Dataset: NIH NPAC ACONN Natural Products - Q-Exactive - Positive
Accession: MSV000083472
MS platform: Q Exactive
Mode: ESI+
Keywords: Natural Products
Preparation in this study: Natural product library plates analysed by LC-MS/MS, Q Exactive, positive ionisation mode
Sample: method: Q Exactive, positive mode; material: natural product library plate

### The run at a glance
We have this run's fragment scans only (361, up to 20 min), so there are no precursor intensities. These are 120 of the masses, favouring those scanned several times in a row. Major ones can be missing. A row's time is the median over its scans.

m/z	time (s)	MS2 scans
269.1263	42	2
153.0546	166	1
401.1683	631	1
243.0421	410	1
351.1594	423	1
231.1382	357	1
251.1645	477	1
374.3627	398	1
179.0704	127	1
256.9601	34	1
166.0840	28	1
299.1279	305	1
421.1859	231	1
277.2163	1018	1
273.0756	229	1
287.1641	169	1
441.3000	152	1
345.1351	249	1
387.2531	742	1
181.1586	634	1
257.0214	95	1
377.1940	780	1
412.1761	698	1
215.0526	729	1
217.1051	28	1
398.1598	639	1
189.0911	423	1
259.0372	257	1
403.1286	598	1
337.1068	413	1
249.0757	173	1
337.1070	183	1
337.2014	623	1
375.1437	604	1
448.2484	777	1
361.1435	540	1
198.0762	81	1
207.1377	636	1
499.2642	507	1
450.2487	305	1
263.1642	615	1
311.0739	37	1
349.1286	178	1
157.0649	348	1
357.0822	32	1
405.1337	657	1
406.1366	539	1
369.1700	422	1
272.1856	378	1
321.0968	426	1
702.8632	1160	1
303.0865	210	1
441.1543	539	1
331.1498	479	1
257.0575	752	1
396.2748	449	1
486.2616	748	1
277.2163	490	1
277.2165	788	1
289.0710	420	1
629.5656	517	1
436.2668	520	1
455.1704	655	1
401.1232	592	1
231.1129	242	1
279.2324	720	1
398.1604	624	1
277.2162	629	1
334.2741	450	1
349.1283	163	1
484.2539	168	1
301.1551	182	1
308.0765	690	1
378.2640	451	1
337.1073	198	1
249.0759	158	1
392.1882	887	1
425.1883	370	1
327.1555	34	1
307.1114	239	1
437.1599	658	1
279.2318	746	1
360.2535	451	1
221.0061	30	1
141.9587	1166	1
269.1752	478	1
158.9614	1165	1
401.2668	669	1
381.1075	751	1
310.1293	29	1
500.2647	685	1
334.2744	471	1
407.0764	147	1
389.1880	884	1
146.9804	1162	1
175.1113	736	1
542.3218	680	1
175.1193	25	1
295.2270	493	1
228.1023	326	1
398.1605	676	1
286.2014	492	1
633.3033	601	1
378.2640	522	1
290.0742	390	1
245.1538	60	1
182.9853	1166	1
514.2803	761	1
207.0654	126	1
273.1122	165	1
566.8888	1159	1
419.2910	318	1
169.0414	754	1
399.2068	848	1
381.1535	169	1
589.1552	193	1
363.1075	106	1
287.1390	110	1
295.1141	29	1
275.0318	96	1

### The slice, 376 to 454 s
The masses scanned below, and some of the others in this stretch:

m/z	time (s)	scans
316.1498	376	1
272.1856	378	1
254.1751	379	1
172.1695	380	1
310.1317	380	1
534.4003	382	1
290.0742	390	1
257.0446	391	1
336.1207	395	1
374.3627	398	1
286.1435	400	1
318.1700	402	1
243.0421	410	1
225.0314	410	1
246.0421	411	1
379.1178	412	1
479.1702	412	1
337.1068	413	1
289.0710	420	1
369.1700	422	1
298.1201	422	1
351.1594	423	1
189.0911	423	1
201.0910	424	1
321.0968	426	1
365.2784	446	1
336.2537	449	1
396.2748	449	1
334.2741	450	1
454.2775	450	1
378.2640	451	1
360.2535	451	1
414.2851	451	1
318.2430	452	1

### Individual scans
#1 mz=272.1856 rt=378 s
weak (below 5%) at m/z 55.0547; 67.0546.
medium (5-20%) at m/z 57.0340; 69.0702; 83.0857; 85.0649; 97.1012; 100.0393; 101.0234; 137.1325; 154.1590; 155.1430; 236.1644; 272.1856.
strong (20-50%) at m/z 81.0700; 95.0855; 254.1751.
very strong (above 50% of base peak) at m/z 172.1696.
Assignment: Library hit: 4-oxo-4-(3-oxodecan-2-ylamino)butanoic acid; C14H25NO4; [M+H]+; C(C)CCCCCC(=O)C(C)NC(=O)CCC(=O)O. (Lipids and lipid-like molecules > Fatty Acyls).
Peak formulas, by exact mass: m/z 272.1856 C14H26NO4+ precursor | m/z 254.1751 C14H24NO3+ (loss of H2O) | m/z 236.1644 C14H22NO2+ (loss of 2 H2O) | m/z 172.1696 C10H22NO+ (piece *NC(C)C(=O)CCCCCCC) | m/z 155.1430 C10H19O+ (piece *C(C)C(=O)CCCCCCC) | m/z 154.1590 C10H20N+ | m/z 137.1325 C10H17+ | m/z 101.0234 C4H5O3+ (piece *C(=O)CCC(=O)O) | m/z 100.0393 C4H6NO2+ | m/z 97.1012 C7H13+ | m/z 95.0855 C7H11+ | m/z 85.0649 C5H9O+ | m/z 83.0857 C6H11+ | m/z 81.0700 C6H9+ | m/z 69.0702 C5H9+ | m/z 67.0546 C5H7+ | m/z 57.0340 C3H5O+ | m/z 55.0547 C4H7+

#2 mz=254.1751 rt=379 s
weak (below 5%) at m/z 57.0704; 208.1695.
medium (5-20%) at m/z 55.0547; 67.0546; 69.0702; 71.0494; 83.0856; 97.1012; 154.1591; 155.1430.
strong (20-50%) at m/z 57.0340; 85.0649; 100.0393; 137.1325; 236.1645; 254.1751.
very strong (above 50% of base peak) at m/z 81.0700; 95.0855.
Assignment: Comes out with scan 1, and together they fit one molecule, C14H25NO4, as [M+H]+ there and [M+H-H2O]+ here. That would make the ion C14H24NO3+.
Peak formulas, by exact mass: m/z 254.1751 C14H24NO3+ precursor | m/z 236.1645 C14H22NO2+ (loss of H2O) | m/z 208.1695 C13H22NO+ (loss of CH2O2) | m/z 155.1430 C10H19O+ (loss of C4H5NO2) | m/z 154.1591 C10H20N+ | m/z 137.1325 C10H17+ | m/z 100.0393 C4H6NO2+ | m/z 97.1012 C7H13+ | m/z 95.0855 C7H11+ | m/z 85.0649 C5H9O+ | m/z 83.0856 C6H11+ | m/z 81.0700 C6H9+ | m/z 71.0494 C4H7O+ | m/z 69.0702 C5H9+ | m/z 67.0546 C5H7+ | m/z 57.0704 C4H9+ | m/z 57.0340 C3H5O+ | m/z 55.0547 C4H7+

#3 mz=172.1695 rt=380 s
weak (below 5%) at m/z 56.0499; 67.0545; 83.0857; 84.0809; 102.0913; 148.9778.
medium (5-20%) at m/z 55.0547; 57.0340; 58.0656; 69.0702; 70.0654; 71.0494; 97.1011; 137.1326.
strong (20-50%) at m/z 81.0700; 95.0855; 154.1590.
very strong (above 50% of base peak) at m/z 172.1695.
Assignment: Ion formula C10H22NO+; adduct and structure open. (p = 1.00).
Peak formulas, by exact mass: m/z 172.1695 C10H22NO+ precursor | m/z 154.1590 C10H20N+ (loss of H2O) | m/z 137.1326 C10H17+ (loss of H2O + NH3) | m/z 102.0913 C5H12NO+ (loss of C5H10) | m/z 97.1011 C7H13+ (loss of C3H9NO) | m/z 95.0855 C7H11+ | m/z 84.0809 C5H10N+ (loss of C5H12O) | m/z 83.0857 C6H11+ (loss of C4H11NO) | m/z 81.0700 C6H9+ | m/z 71.0494 C4H7O+ | m/z 70.0654 C4H8N+ | m/z 69.0702 C5H9+ | m/z 67.0545 C5H7+ | m/z 58.0656 C3H8N+ | m/z 57.0340 C3H5O+ | m/z 56.0499 C3H6N+ | m/z 55.0547 C4H7+

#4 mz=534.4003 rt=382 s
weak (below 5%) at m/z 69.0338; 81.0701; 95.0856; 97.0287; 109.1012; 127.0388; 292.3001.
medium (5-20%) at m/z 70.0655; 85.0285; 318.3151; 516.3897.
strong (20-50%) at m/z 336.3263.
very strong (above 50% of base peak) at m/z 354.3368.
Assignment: Likely formula C28H55NO8 ([M+H]+, ion C28H56NO8+). (p = 0.98).
Peak formulas, by exact mass: m/z 516.3897 C28H54NO7+ (loss of H2O) | m/z 354.3368 C22H44NO2+ | m/z 336.3263 C22H42NO+ | m/z 85.0285 C4H5O2+ | m/z 70.0655 C4H8N+

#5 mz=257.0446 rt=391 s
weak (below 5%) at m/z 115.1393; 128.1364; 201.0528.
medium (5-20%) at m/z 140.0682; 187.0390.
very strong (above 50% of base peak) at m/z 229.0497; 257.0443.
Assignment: Ion formula C14H9O5+; adduct and structure open. (p = 0.96).
Peak formulas, by exact mass: m/z 257.0443 C14H9O5+ precursor | m/z 229.0497 C13H9O4+ (loss of CO) | m/z 187.0390 C11H7O3+ (loss of C3H2O2)

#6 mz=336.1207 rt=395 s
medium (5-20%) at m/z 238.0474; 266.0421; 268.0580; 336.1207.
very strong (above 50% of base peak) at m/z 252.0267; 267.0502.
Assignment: Likely formula C18H19NO4 ([M+Na]+, ion C18H19NNaO4+). (p = 0.98). Likely class: Quinolines and derivatives.
Candidates for C18H19NO4 [M+Na]+, with the chance of each: 0.16 7-Isopentenyloxy-gamma-fagarine, COc1c2ccoc2nc2c(OC)c(OCC=C(C)C)ccc12 | 0.09 COc1ccc2c(OC)c3ccoc3nc2c1OCC=C(C)C | 0.05 Tecleanatalensine B, COc1cc2nc3occc3c(OC)c2cc1OCC=C(C)C | 0.04 4,6-dimethoxy-7-(3-methylbut-2-enoxy)furo[2,3-b]quinoline, COc1cc2c(OC)c3ccoc3nc2cc1OCC=C(C)C | 0.66 not listed
Peak formulas, by exact mass: m/z 336.1207 C18H19NNaO4+ precursor | m/z 268.0580 C13H11NNaO4+ (loss of C5H8) | m/z 267.0502 C13H10NNaO4+• | m/z 266.0421 C13H9NNaO4+ (loss of C5H10) | m/z 252.0267 C12H7NNaO4+ (loss of C6H12) | m/z 238.0474 C12H9NNaO3+ (loss of C6H10O)

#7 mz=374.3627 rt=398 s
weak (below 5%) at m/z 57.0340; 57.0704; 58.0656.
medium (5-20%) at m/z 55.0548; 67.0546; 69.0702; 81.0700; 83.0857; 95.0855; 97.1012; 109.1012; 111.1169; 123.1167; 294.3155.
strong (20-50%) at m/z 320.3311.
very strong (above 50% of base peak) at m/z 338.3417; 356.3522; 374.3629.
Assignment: Likely formula C22H47NO3 ([M+H]+, ion C22H48NO3+). (p = 0.99).
Peak formulas, by exact mass: m/z 374.3629 C22H48NO3+ precursor | m/z 356.3522 C22H46NO2+ (loss of H2O) | m/z 338.3417 C22H44NO+ (loss of 2 H2O) | m/z 320.3311 C22H42N+ (loss of 3 H2O) | m/z 294.3155 C20H40N+ | m/z 123.1167 C9H15+ | m/z 111.1169 C8H15+ | m/z 109.1012 C8H13+ | m/z 97.1012 C7H13+ | m/z 95.0855 C7H11+ | m/z 83.0857 C6H11+ | m/z 81.0700 C6H9+ | m/z 69.0702 C5H9+ | m/z 67.0546 C5H7+ | m/z 55.0548 C4H7+

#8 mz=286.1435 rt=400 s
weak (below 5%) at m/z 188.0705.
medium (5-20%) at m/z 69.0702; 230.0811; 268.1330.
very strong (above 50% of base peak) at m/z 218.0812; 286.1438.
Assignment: Ion formula C17H20NO3+; adduct and structure open. (p = 1.00).
Peak formulas, by exact mass: m/z 286.1438 C17H20NO3+ precursor | m/z 268.1330 C17H18NO2+ (loss of H2O) | m/z 230.0811 C13H12NO3+ (loss of C4H8) | m/z 218.0812 C12H12NO3+ (loss of C5H8) | m/z 188.0705 C11H10NO2+ (loss of C6H10O) | m/z 69.0702 C5H9+

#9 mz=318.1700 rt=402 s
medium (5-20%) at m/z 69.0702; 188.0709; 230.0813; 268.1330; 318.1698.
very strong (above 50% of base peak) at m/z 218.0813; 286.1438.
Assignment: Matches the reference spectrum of Furo[2,3-b]quinolin-7-ol, 5,6,7,8-tetrahydro-4,8-dimethoxy-8-(3-methyl-2-buten-1-yl)-. Formula C18H23NO4, ion [M+H]+, structure COc1c2c(nc3occc13)C(CC=C(C)C)(OC)C(O)CC2. Compound class: Furopyridines.
Peak formulas, by exact mass: m/z 318.1698 C18H24NO4+ precursor | m/z 286.1438 C17H20NO3+ (loss of CH4O) | m/z 268.1330 C17H18NO2+ | m/z 230.0813 C13H12NO3+ (loss of C5H12O) | m/z 218.0813 C12H12NO3+ | m/z 188.0709 C11H10NO2+ | m/z 69.0702 C5H9+ (piece *CC=C(C)C)

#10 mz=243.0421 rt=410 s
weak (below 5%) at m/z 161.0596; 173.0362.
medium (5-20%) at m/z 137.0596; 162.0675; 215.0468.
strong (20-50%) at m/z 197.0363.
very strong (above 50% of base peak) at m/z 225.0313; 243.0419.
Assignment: Likely formula C11H11ClO4 ([M+H]+, ion C11H12ClO4+). (p = 0.97). Likely class: Benzopyrans.
Peak formulas, by exact mass: m/z 243.0419 C11H12ClO4+ precursor | m/z 225.0313 C11H10ClO3+ (loss of H2O) | m/z 215.0468 C10H12ClO3+ (loss of CO) | m/z 197.0363 C10H10ClO2+ (loss of CH2O2) | m/z 162.0675 C10H10O2+• | m/z 137.0596 C8H9O2+

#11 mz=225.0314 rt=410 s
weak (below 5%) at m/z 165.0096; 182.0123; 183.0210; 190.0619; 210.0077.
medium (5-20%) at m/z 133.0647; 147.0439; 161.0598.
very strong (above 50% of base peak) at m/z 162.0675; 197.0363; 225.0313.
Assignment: Appears at about the same time as scan 10, and the two masses fit one molecule, C11H11ClO4, as [M+H]+ there and [M+H-H2O]+ here. So this ion is probably C11H10ClO3+.
Peak formulas, by exact mass: m/z 225.0313 C11H10ClO3+ precursor | m/z 197.0363 C10H10ClO2+ (loss of CO) | m/z 162.0675 C10H10O2+• | m/z 161.0598 C10H9O2+ (loss of CHClO) | m/z 147.0439 C9H7O2+ (loss of C2H3ClO) | m/z 133.0647 C9H9O+ (loss of C2HClO2)

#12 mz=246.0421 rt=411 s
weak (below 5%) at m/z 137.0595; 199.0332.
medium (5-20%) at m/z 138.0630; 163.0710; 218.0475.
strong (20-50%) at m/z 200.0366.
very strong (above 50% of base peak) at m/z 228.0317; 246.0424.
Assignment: Neutral losses: H2O to 228.0317, CO to 218.0475, CH2O2 to 200.0366. No confident formula. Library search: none.

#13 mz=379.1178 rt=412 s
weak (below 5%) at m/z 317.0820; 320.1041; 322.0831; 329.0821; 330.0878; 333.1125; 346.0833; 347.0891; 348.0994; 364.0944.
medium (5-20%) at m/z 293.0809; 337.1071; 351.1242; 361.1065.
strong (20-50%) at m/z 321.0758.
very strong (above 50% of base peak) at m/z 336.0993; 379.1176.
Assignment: Ion formula C22H19O6+; adduct and structure open. (p = 1.00).
Peak formulas, by exact mass: m/z 379.1176 C22H19O6+ precursor | m/z 361.1065 C22H17O5+ (loss of H2O) | m/z 351.1242 C21H19O5+ (loss of CO) | m/z 337.1071 C20H17O5+ (loss of C2H2O) | m/z 336.0993 C20H16O5+• | m/z 321.0758 C19H13O5+ (loss of C3H6O) | m/z 293.0809 C18H13O4+ (loss of C4H6O2)

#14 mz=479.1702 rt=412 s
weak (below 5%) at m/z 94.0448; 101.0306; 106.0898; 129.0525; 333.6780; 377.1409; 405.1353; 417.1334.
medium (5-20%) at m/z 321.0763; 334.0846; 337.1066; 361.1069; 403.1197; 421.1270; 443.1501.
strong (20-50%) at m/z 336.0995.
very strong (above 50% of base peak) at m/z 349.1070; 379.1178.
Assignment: Best ion formula, uncertain: C27H27O8+. (p = 0.83).
Peak formulas, by exact mass: m/z 443.1501 C27H23O6+ (loss of 2 H2O) | m/z 421.1270 C24H21O7+ (loss of C3H6O) | m/z 379.1178 C22H19O6+ | m/z 361.1069 C22H17O5+ | m/z 349.1070 C21H17O5+ | m/z 337.1066 C20H17O5+ | m/z 336.0995 C20H16O5+• | m/z 334.0846 C20H14O5+• | m/z 321.0763 C19H13O5+

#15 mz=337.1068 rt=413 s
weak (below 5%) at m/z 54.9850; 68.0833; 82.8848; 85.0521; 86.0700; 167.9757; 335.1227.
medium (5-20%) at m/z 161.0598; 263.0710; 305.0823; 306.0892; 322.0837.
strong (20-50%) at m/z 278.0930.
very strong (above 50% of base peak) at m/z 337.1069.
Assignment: Ion formula C20H17O5+; adduct and structure open. (p = 0.95).
Peak formulas, by exact mass: m/z 337.1069 C20H17O5+ precursor | m/z 322.0837 C19H14O5+• | m/z 306.0892 C19H14O4+• | m/z 278.0930 C18H14O3+• | m/z 263.0710 C17H11O3+ (loss of C3H6O2) | m/z 161.0598 C10H9O2+

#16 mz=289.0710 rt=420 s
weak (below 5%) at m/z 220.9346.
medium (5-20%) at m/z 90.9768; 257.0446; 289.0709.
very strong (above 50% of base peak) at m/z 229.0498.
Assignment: Likely formula C15H12O6 ([M+H]+, ion C15H13O6+). (p = 0.97).
Peak formulas, by exact mass: m/z 289.0709 C15H13O6+ precursor | m/z 257.0446 C14H9O5+ (loss of CH4O) | m/z 229.0498 C13H9O4+ (loss of C2H4O2)

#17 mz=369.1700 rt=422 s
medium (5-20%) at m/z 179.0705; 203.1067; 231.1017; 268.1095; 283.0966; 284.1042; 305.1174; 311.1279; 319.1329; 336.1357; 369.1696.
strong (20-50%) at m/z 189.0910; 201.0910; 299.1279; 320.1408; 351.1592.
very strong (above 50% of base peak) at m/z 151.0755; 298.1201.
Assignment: C22H26O6, seen as [M+H-H2O]+. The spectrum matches eudesmin, c1(OC)cc(C2OCC3C(c4ccc(OC)c(OC)c4)OCC23)ccc1OC (MSI level 2). Compound class: Furanoid lignans.
Peak formulas, by exact mass: m/z 369.1696 C22H25O5+ precursor | m/z 351.1592 C22H23O4+ (loss of H2O) | m/z 336.1357 C21H20O4+• | m/z 320.1408 C21H20O3+• | m/z 319.1329 C21H19O3+ | m/z 311.1279 C19H19O4+ (loss of C3H6O) | m/z 305.1174 C20H17O3+ | m/z 299.1279 C18H19O4+ (loss of C4H6O) | m/z 298.1201 C18H18O4+• | m/z 284.1042 C17H16O4+• | m/z 283.0966 C17H15O4+ (loss of C5H10O) | m/z 268.1095 C17H16O3+• | m/z 231.1017 C14H15O3+ | m/z 203.1067 C13H15O2+ | m/z 201.0910 C13H13O2+ | m/z 189.0910 C12H13O2+ | m/z 179.0705 C10H11O3+ | m/z 151.0755 C9H11O2+

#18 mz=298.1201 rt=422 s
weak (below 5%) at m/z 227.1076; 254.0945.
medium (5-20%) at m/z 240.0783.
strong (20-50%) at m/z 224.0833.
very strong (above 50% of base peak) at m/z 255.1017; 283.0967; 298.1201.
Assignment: Tentative formulas, best first: C14H21NO4P+ 0.42; C15H21ClNO3+ 0.16. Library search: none.

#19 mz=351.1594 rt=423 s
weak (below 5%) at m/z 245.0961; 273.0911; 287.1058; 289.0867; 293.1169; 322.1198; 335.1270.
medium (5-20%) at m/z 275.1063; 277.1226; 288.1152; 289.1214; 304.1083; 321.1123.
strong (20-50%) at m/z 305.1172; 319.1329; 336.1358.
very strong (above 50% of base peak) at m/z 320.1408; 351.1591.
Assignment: Appears at about the same time as scan 17, and together they fit one molecule, C22H26O6, as [M+H-H2O]+ there and [M+H-2H2O]+ here. So this ion is probably C22H23O4+.
Peak formulas, by exact mass: m/z 351.1591 C22H23O4+ precursor | m/z 336.1358 C21H20O4+• | m/z 321.1123 C20H17O4+ (loss of C2H6) | m/z 320.1408 C21H20O3+• | m/z 319.1329 C21H19O3+ (loss of CH4O) | m/z 305.1172 C20H17O3+ (loss of C2H6O) | m/z 289.1214 C20H17O2+ (loss of C2H6O2) | m/z 287.1058 C20H15O2+ | m/z 277.1226 C19H17O2+ (loss of C3H6O2) | m/z 275.1063 C19H15O2+ (loss of C3H8O2)

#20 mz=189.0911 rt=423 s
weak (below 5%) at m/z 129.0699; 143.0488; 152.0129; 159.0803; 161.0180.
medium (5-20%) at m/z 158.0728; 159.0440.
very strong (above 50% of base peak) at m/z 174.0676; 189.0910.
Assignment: Ion formula C12H13O2+; adduct and structure open. (p = 1.00).
Peak formulas, by exact mass: m/z 189.0910 C12H13O2+ precursor | m/z 174.0676 C11H10O2+• | m/z 159.0440 C10H7O2+ (loss of C2H6) | m/z 158.0728 C11H10O+• | m/z 129.0699 C10H9+ (loss of C2H4O2)

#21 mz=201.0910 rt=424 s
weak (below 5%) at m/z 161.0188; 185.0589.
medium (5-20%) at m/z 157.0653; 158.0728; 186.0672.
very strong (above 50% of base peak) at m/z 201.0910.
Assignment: Ion formula C13H13O2+; adduct and structure open. Possibly formed in the source. (p = 0.98).
Peak formulas, by exact mass: m/z 201.0910 C13H13O2+ precursor | m/z 186.0672 C12H10O2+• | m/z 185.0589 C12H9O2+ (loss of CH4) | m/z 158.0728 C11H10O+• | m/z 157.0653 C11H9O+ (loss of C2H4O)

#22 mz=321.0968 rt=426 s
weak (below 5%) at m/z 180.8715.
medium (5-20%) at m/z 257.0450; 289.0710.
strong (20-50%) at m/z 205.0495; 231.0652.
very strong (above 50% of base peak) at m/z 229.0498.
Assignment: Likely formula C16H16O7 ([M+H]+, ion C16H17O7+). (p = 0.72).
Peak formulas, by exact mass: m/z 289.0710 C15H13O6+ (loss of CH4O) | m/z 257.0450 C14H9O5+ | m/z 231.0652 C13H11O4+ (loss of C3H6O3) | m/z 229.0498 C13H9O4+ (loss of C3H8O3) | m/z 205.0495 C11H9O4+

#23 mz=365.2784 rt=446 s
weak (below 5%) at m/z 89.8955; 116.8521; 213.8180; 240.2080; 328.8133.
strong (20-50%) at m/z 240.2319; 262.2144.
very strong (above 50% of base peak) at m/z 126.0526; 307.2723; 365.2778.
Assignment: [M+Na]+ of C19H38N2O3: Lauramidopropyl betaine, CCCCCCCCCCCC(=O)NCCC[N+](C)(C)CC(=O)[O-], or an isomer much like it. (p = 0.94). Likely class: Carboxylic acids and derivatives.
Peak formulas, by exact mass: m/z 365.2778 C19H38N2NaO3+ precursor | m/z 307.2723 C17H36N2NaO+ (loss of C2H2O2) | m/z 262.2144 C15H29NNaO+ | m/z 240.2319 C15H30NO+ | m/z 126.0526 C4H9NNaO2+

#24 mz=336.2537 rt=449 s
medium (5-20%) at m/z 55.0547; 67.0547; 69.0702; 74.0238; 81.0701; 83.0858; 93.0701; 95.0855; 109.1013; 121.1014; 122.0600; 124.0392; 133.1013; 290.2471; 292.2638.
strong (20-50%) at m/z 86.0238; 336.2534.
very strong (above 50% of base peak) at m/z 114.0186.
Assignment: Ion formula C20H34NO3+; adduct and structure open. (p = 0.99).
Peak formulas, by exact mass: m/z 336.2534 C20H34NO3+ precursor | m/z 292.2638 C19H34NO+ (loss of CO2) | m/z 290.2471 C19H32NO+ (loss of CH2O2) | m/z 133.1013 C10H13+ | m/z 124.0392 C6H6NO2+ | m/z 122.0600 C7H8NO+ | m/z 121.1014 C9H13+ | m/z 114.0186 C4H4NO3+ | m/z 109.1013 C8H13+ | m/z 95.0855 C7H11+ | m/z 93.0701 C7H9+ | m/z 86.0238 C3H4NO2+ | m/z 83.0858 C6H11+ | m/z 81.0701 C6H9+ | m/z 74.0238 C2H4NO2+ | m/z 69.0702 C5H9+ | m/z 67.0547 C5H7+ | m/z 55.0547 C4H7+

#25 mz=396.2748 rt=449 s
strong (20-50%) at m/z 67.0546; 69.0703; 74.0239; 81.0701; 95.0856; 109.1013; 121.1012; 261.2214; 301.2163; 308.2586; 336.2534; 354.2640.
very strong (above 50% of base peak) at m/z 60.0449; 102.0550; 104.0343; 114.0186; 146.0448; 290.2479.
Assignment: Ion formula C22H38NO5+; adduct and structure open. (p = 1.00). Likely class: Fatty Acyls.
Peak formulas, by exact mass: m/z 354.2640 C20H36NO4+ (loss of C2H2O) | m/z 336.2534 C20H34NO3+ (loss of C2H4O2) | m/z 308.2586 C19H34NO2+ (loss of C3H4O3) | m/z 301.2163 C20H29O2+ | m/z 290.2479 C19H32NO+ | m/z 261.2214 C18H29O+ | m/z 146.0448 C5H8NO4+ | m/z 121.1012 C9H13+ | m/z 114.0186 C4H4NO3+ | m/z 109.1013 C8H13+ | m/z 104.0343 C3H6NO3+ | m/z 102.0550 C4H8NO2+ | m/z 95.0856 C7H11+ | m/z 81.0701 C6H9+ | m/z 74.0239 C2H4NO2+ | m/z 69.0703 C5H9+ | m/z 67.0546 C5H7+ | m/z 60.0449 C2H6NO+

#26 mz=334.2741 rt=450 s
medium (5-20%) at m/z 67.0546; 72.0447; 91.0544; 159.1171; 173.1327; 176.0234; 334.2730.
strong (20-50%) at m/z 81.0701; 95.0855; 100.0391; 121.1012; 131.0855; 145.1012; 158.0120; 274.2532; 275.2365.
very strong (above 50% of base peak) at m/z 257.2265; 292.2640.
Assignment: Ion formula C21H36NO2+; adduct and structure open. (p = 0.92).
Peak formulas, by exact mass: m/z 334.2730 C21H36NO2+ precursor | m/z 292.2640 C19H34NO+ (loss of C2H2O) | m/z 275.2365 C19H31O+ (loss of C2H5NO) | m/z 274.2532 C19H32N+ (loss of C2H4O2) | m/z 257.2265 C19H29+ (loss of C2H7NO2) | m/z 173.1327 C13H17+ | m/z 159.1171 C12H15+ | m/z 145.1012 C11H13+ | m/z 131.0855 C10H11+ | m/z 121.1012 C9H13+ | m/z 100.0391 C4H6NO2+ | m/z 95.0855 C7H11+ | m/z 91.0544 C7H7+ | m/z 81.0701 C6H9+ | m/z 72.0447 C3H6NO+ | m/z 67.0546 C5H7+

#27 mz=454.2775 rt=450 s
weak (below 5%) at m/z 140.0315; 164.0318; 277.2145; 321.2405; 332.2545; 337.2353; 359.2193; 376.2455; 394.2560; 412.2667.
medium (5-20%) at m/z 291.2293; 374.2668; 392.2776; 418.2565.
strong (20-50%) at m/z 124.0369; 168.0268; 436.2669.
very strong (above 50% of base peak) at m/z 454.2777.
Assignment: Putatively 4-acetyloxy-2-amino-3,5,14-trihydroxyicos-6-enoic acid (C22H41NO7, [M+Na]+): CCCCCCC(O)CCCCCCC=CC(O)C(OC(C)=O)C(O)C(N)C(=O)O The spectrum does not place double bonds or branches. (Fatty Acyls).
Peak formulas, by exact mass: m/z 454.2777 C22H41NNaO7+ precursor | m/z 436.2669 C22H39NNaO6+ (loss of H2O) | m/z 412.2667 C20H39NNaO6+ (loss of C2H2O) | m/z 394.2560 C20H37NNaO5+ (loss of C2H4O2) | m/z 392.2776 C21H39NNaO4+ (loss of CH2O3) | m/z 376.2455 C20H35NNaO4+ (loss of C2H6O3) | m/z 374.2668 C21H37NNaO3+ (loss of CH4O4) | m/z 337.2353 C18H34NaO4+ | m/z 321.2405 C18H34NaO3+ | m/z 291.2293 C17H32NaO2+ | m/z 277.2145 C16H30NaO2+ | m/z 168.0268 C5H7NNaO4+ | m/z 164.0318 C6H7NNaO3+ | m/z 140.0315 C4H7NNaO3+ | m/z 124.0369 C4H7NNaO2+

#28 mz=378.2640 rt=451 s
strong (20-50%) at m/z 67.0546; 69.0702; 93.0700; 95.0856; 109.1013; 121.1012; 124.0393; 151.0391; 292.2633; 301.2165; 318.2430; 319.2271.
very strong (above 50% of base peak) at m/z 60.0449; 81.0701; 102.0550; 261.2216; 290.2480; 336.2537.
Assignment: Ion formula C22H36NO4+; adduct and structure open. (p = 0.99).
Peak formulas, by exact mass: m/z 336.2537 C20H34NO3+ (loss of C2H2O) | m/z 319.2271 C20H31O3+ (loss of C2H5NO) | m/z 318.2430 C20H32NO2+ (loss of C2H4O2) | m/z 301.2165 C20H29O2+ (loss of C2H7NO2) | m/z 292.2633 C19H34NO+ (loss of C3H2O3) | m/z 290.2480 C19H32NO+ (loss of C3H4O3) | m/z 261.2216 C18H29O+ | m/z 151.0391 C8H7O3+ | m/z 124.0393 C6H6NO2+ | m/z 121.1012 C9H13+ | m/z 109.1013 C8H13+ | m/z 102.0550 C4H8NO2+ | m/z 95.0856 C7H11+ | m/z 93.0700 C7H9+ | m/z 81.0701 C6H9+ | m/z 69.0702 C5H9+ | m/z 67.0546 C5H7+ | m/z 60.0449 C2H6NO+

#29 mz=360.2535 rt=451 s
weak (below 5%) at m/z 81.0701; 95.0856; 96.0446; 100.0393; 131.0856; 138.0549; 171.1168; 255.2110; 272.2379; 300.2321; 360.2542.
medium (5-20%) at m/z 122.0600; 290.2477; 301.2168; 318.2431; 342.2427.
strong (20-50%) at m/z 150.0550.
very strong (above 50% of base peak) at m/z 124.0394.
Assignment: Ion formula C22H34NO3+; adduct and structure open. (p = 0.96).
Peak formulas, by exact mass: m/z 360.2542 C22H34NO3+ precursor | m/z 342.2427 C22H32NO2+ (loss of H2O) | m/z 318.2431 C20H32NO2+ (loss of C2H2O) | m/z 301.2168 C20H29O2+ (loss of C2H5NO) | m/z 290.2477 C19H32NO+ (loss of C3H2O2) | m/z 255.2110 C19H27+ | m/z 150.0550 C8H8NO2+ | m/z 124.0394 C6H6NO2+ | m/z 122.0600 C7H8NO+ | m/z 96.0446 C5H6NO+ | m/z 81.0701 C6H9+

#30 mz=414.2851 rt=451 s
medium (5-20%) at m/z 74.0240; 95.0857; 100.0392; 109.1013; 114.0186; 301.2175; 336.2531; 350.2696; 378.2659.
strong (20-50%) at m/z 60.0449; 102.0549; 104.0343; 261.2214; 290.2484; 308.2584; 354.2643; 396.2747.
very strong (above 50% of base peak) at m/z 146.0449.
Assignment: Likely formula C22H39NO6 ([M+H]+, ion C22H40NO6+). (p = 0.88). Likely class: Fatty Acyls.
Candidates, with the chance of each: 0.09 4-acetyloxy-2-amino-3,5,14-trihydroxyicos-6-enoic acid, CCCCCCC(O)CCCCCCC=CC(O)C(OC(C)=O)C(O)C(N)C(=O)O as [M+H-H2O]+ | 0.07 Sphingofungin C, CCCCCCC(O)CCCCCCC=CC(OC(C)=O)C(O)C(O)C(N)C(=O)O as [M+H-H2O]+ | 0.03 sphingofungin C2, CCCCCCCC=CCCCCC=CC(OC(C)=O)C(O)C(O)C(N)C(=O)O as [M+H]+ | 0.81 not listed
Peak formulas, by exact mass: m/z 396.2747 C22H38NO5+ (loss of H2O) | m/z 354.2643 C20H36NO4+ (loss of C2H4O2) | m/z 350.2696 C21H36NO3+ (loss of CH2O2 + H2O) | m/z 336.2531 C20H34NO3+ (loss of C2H6O3) | m/z 308.2584 C19H34NO2+ | m/z 301.2175 C20H29O2+ | m/z 290.2484 C19H32NO+ | m/z 261.2214 C18H29O+ | m/z 146.0449 C5H8NO4+ | m/z 114.0186 C4H4NO3+ | m/z 109.1013 C8H13+ | m/z 104.0343 C3H6NO3+ | m/z 102.0549 C4H8NO2+ | m/z 100.0392 C4H6NO2+ | m/z 95.0857 C7H11+ | m/z 74.0240 C2H4NO2+ | m/z 60.0449 C2H6NO+

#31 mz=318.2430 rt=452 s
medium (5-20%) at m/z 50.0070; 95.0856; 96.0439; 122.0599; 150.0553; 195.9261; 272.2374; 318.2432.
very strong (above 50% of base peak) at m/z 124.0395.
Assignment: Ion formula C20H32NO2+; adduct and structure open. (p = 0.98).
Peak formulas, by exact mass: m/z 318.2432 C20H32NO2+ precursor | m/z 272.2374 C19H30N+ (loss of CH2O2) | m/z 150.0553 C8H8NO2+ | m/z 124.0395 C6H6NO2+ | m/z 122.0599 C7H8NO+ | m/z 96.0439 C5H6NO+ | m/z 95.0856 C7H11+

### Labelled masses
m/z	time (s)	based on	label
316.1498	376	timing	probably [M+2Na-H]+ of the molecule that gives 272.1856 (putatively 4-oxo-4-(3-oxodecan-2-ylamino)butanoic acid)
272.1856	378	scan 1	putatively 4-oxo-4-(3-oxodecan-2-ylamino)butanoic acid, C14H25NO4 [M+H]+
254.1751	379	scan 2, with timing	probably [M+H-H2O]+ of the molecule that gives 272.1856 (putatively 4-oxo-4-(3-oxodecan-2-ylamino)butanoic acid)
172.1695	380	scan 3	C10H22NO+
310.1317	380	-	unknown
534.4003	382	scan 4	probably C28H55NO8 [M+H]+
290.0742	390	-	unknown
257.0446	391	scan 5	C14H9O5+
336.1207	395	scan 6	probably C18H19NO4 [M+Na]+
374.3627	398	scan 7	probably C22H47NO3 [M+H]+
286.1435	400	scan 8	C17H20NO3+
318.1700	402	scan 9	putatively Furo[2,3-b]quinolin-7-ol, 5,6,7,8-tetrahydro-4,8-dimethoxy-8-(3-methyl-2-buten-1-yl)-, C18H23NO4 [M+H]+
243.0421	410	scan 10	probably C11H11ClO4 [M+H]+
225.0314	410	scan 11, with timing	probably [M+H-H2O]+ of the molecule that gives 243.0421 (C11H11ClO4)
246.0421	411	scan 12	unknown
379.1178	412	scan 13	C22H19O6+
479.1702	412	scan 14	tentatively C27H27O8+
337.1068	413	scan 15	C20H17O5+
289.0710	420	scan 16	probably C15H12O6 [M+H]+
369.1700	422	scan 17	putatively eudesmin, C22H26O6 [M+H-H2O]+
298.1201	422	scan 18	unknown
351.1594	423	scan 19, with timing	probably [M+H-2H2O]+ of the molecule that gives 369.1700 (putatively eudesmin)
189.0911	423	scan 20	C12H13O2+
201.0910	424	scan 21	C13H13O2+
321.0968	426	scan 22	probably C16H16O7 [M+H]+
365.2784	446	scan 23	Lauramidopropyl betaine or an isomer, C19H38N2O3 [M+Na]+, usually a lab contaminant
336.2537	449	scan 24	C20H34NO3+
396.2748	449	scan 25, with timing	probably [M+H-H2O]+ of the molecule that gives 414.2851 (C22H39NO6)
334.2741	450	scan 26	C21H36NO2+
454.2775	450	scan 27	putatively 4-acetyloxy-2-amino-3,5,14-trihydroxyicos-6-enoic acid or an isomer, C22H41NO7 [M+Na]+
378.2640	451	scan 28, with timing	probably [M+H-2H2O]+ of the molecule that gives 414.2851 (C22H39NO6)
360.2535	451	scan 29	C22H34NO3+
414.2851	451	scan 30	probably C22H39NO6 [M+H]+
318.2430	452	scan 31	C20H32NO2+

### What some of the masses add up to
- At 378 s, 3 masses probably come from one molecule, putatively 4-oxo-4-(3-oxodecan-2-ylamino)butanoic acid (C14H25NO4): 272.1856 [M+H]+, 254.1751 [M+H-H2O]+ and 316.1498 [M+2Na-H]+.
- At 410 s, 2 masses probably come from one molecule, C11H11ClO4: 243.0421 [M+H]+ and 225.0314 [M+H-H2O]+.
- At 422 s, 2 masses probably come from one molecule, putatively eudesmin (C22H26O6): 369.1700 [M+H-H2O]+ and 351.1594 [M+H-2H2O]+.
- At 451 s, 3 masses probably come from one molecule, C22H39NO6: 414.2851 [M+H]+, 396.2748 [M+H-H2O]+ and 378.2640 [M+H-2H2O]+.